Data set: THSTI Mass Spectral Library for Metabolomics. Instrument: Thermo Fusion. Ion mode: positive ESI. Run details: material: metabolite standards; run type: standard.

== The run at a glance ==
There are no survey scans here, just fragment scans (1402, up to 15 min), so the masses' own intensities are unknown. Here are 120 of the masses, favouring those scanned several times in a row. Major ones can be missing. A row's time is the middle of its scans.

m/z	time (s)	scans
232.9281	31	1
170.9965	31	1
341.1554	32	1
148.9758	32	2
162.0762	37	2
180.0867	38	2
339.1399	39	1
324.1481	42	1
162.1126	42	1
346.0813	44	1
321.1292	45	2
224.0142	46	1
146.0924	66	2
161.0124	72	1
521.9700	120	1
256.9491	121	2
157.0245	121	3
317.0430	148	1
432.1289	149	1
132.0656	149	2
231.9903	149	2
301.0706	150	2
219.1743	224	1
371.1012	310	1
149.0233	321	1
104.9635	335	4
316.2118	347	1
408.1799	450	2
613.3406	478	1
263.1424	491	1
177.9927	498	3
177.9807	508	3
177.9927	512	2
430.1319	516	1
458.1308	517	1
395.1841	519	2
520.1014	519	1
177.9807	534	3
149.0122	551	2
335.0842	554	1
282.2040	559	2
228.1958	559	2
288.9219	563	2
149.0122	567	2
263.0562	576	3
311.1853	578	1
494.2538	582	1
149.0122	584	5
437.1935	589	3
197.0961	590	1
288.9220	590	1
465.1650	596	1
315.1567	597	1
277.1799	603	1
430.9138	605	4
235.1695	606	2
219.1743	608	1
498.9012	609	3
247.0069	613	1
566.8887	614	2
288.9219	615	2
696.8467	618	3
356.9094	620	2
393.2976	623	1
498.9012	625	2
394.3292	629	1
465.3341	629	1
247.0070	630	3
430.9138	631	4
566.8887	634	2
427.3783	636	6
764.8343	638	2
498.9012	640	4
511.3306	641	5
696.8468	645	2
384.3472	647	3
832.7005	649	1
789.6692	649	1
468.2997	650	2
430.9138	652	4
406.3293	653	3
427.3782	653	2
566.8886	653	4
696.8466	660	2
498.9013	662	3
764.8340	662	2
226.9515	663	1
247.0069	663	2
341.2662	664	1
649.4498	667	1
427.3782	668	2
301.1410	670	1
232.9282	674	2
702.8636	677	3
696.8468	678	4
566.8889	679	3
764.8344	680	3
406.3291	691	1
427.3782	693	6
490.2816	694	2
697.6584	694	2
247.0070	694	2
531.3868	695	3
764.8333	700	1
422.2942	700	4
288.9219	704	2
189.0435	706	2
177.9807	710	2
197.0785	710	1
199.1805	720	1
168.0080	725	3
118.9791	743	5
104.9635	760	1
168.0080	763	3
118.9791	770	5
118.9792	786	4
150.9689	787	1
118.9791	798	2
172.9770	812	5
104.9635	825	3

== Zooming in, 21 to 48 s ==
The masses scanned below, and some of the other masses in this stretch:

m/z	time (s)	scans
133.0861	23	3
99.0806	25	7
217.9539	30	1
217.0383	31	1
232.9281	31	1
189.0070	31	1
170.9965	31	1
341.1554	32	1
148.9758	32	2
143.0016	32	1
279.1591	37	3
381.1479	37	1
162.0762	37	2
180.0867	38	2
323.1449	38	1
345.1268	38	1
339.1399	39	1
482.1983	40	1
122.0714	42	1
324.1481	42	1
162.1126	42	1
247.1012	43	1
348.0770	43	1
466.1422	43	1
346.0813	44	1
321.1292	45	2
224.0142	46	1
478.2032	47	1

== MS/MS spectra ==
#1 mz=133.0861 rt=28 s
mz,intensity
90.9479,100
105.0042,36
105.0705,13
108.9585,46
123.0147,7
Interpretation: C6H13O3+; most likely C6H12O3 as [M+H]+. No structure assigned. Much of the strong signal is not assigned to this ion.

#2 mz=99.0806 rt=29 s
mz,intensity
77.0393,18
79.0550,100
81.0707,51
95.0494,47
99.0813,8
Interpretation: Neutral losses: H2O to 81.0707. C6H11O+; most likely C6H10O as [M+H]+. No structure assigned.

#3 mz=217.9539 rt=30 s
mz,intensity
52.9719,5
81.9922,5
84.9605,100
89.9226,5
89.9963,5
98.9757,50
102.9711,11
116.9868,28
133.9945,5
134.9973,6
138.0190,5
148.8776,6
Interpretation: Reads as inorganic or metal-containing ion. Estimated probability 0.80.

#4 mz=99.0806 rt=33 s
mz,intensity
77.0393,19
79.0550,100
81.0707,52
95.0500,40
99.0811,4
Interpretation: Neutral losses: H2O to 81.0707. C6H11O+; most likely C6H10O as [M+H]+. No structure assigned.

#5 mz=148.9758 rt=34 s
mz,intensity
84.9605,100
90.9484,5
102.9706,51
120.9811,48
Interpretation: Reads as inorganic or metal-containing ion. Estimated probability 0.80.

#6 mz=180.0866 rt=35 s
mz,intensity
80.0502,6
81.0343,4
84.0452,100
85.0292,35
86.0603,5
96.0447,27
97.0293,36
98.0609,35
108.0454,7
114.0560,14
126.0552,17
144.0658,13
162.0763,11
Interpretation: C6H14NO5+; most likely C6H13NO5 as [M+H]+. No structure assigned. Estimated probability 1.00. Likely class: Organooxygen compounds.
Candidates for C6H13NO5 [M+H]+, with the chance of each: 2-amino-3,4,5,6-tetrahydroxyhexanal, NC(C=O)C(O)C(O)C(O)CO (0.17); Glucosamine, NC1C(O)OC(CO)C(O)C1O (0.11); something else (0.72)

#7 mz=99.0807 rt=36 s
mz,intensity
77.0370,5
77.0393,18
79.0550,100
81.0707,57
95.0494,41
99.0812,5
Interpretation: Neutral losses: H2O to 81.0707. C6H11O+; most likely C6H10O as [M+H]+. No structure assigned.

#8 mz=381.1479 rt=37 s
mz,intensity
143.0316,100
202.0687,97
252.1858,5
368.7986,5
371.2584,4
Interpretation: Appears at about the same time as scan 6, and the two masses fit one molecule, C6H13NO5, as [M+H]+ there and [2M+Na]+ here. The ion is then C12H26N2NaO10+.

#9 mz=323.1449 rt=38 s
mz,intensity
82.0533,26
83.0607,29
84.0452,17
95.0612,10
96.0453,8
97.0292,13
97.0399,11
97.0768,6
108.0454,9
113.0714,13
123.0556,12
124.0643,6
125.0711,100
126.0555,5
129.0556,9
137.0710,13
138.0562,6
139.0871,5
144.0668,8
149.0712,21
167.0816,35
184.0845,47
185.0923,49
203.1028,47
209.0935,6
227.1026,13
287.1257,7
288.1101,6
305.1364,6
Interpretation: C12H23N2O8+; most likely C12H22N2O8 as [M+H]+. No structure assigned. Estimated probability 0.94.

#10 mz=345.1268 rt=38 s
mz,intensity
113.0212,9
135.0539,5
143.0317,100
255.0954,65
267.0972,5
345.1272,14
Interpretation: Appears at about the same time as scan 9, and together they fit one molecule, C12H22N2O8, as [M+H]+ there and [M+Na]+ here. So this ion is probably C12H22N2NaO8+.
Candidates for C12H22N2O8 [M+Na]+, with the chance of each: OCC(O)C(O)C(O)C1C=NC(C(O)C(O)C(O)CO)C=N1 (0.13); something else (0.87)

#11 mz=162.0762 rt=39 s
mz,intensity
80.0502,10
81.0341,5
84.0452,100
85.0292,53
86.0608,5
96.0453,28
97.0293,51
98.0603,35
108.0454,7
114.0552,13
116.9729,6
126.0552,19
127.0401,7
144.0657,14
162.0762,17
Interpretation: Appears at about the same time as scan 6, and the two masses fit one molecule, C6H13NO5, as [M+H]+ there and [M+H-H2O]+ here. The ion is then C6H12NO4+.

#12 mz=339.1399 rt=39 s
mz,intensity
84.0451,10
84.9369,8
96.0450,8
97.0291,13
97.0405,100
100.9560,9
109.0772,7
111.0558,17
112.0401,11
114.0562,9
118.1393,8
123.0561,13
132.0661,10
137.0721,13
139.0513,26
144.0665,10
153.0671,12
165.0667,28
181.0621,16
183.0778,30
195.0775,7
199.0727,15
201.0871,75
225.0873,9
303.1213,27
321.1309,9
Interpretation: C12H23N2O9+; most likely C12H22N2O9 as [M+H]+. No structure assigned. Estimated probability 0.81.
Candidates for C12H22N2O9 [M+H]+, with the chance of each: CC(=O)C1(N)C(O)C(O)C(CO)OC1(O)C(N)(C(=O)O)C(C)O (0.05); CNCC(=O)NC1C(O)CC(O)(C(=O)O)OC1C(O)C(O)CO (in silico) (0.05); COC(=O)C1(O)CC(O)C(NC(=O)CN)C(C(O)C(O)CO)O1 (in silico) (0.04); something else (0.86)

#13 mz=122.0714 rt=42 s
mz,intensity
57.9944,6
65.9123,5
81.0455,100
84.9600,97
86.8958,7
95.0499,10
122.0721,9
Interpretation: Composition C6H8N3+; not identified further. Much of the strong signal is not assigned to this ion.

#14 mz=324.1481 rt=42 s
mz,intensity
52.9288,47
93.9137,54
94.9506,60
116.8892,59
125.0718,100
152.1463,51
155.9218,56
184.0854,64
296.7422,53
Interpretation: Ion formula probably C12H23N2O8+. What was isolated is the M+1 isotope of that ion.

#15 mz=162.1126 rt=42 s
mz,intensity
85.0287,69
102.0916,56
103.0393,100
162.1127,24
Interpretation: Composition C7H16NO3+; not identified further. Estimated probability 1.00.

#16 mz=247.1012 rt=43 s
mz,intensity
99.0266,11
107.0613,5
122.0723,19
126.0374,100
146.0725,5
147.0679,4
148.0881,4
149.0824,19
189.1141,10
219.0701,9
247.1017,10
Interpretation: Composition C12H15N4S+; not identified further. Estimated probability 0.94.

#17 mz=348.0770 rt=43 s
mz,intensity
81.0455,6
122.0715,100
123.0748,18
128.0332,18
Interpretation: No annotation.

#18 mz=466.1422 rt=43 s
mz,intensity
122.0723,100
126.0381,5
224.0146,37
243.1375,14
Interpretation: C18H25N7O4PS+; most likely C18H25N7O4PS as [M]+. No structure assigned. Estimated probability 0.75.
Candidates for C18H25N7O4PS [M]+, with the chance of each: Cc1ncc(COP(=O)(O)OCCc2sc[n+](Cc3cnc(C)nc3N)c2C)c(N)n1 (0.35); something else (0.65)

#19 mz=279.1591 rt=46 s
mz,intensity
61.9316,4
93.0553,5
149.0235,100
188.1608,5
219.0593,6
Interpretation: C16H23O4+; most likely C16H22O4 as [M+H]+. No structure assigned. Estimated probability 0.85. Likely class: Benzene and substituted derivatives.
Candidates for C16H22O4 [M+H]+, with the chance of each: Dibutyl phthalate, CCCCOC(=O)c1ccccc1C(=O)OCCCC (0.34); Diisobutyl phthalate, CC(C)COC(=O)c1ccccc1C(=O)OCC(C)C (0.08); Octyl hydrogen phthalate, CCCCCCCCOC(=O)c1ccccc1C(=O)O (0.06); something else (0.52)

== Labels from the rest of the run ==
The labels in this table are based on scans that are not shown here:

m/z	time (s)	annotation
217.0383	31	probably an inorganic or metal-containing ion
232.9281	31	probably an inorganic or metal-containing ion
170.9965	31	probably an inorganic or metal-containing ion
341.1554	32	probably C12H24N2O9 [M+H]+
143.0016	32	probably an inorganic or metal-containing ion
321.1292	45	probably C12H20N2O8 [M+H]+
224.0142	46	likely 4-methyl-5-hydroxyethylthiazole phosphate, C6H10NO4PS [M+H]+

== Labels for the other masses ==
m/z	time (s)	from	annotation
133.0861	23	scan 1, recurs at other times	probably C6H12O3 [M+H]+ (the spectrum may be mixed) (perhaps background, or a peak's tail)
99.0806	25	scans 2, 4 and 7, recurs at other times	probably C6H10O [M+H]+ (perhaps background, or a peak's tail)
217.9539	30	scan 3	probably an inorganic or metal-containing ion
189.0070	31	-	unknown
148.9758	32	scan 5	probably an inorganic or metal-containing ion
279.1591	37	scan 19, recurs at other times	probably C16H22O4 [M+H]+ (perhaps background, or a peak's tail)
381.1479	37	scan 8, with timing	probably [2M+Na]+ of the molecule that gives 180.0867 (C6H13NO5)
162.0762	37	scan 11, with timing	probably [M+H-H2O]+ of the molecule that gives 180.0867 (C6H13NO5)
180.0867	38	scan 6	probably C6H13NO5 [M+H]+
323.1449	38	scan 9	probably C12H22N2O8 [M+H]+
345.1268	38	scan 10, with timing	probably [M+Na]+ of the molecule that gives 323.1449 (C12H22N2O8)
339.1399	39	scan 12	probably C12H22N2O9 [M+H]+
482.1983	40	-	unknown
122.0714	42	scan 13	probably C6H8N3+ (the spectrum may be mixed)
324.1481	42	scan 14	perhaps an isotope peak of C12H23N2O8+
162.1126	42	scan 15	C7H16NO3+
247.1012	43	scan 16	C12H15N4S+
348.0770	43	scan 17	unknown
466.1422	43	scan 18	probably C18H25N7O4PS [M]+
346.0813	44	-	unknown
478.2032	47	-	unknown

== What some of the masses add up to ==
- At 38 s, 3 masses probably come from one molecule, C6H13NO5: 180.0867 [M+H]+, 162.0762 [M+H-H2O]+ and 381.1479 [2M+Na]+.
- At 38 s, 2 masses probably come from one molecule, C12H22N2O8: 323.1449 [M+H]+ and 345.1268 [M+Na]+.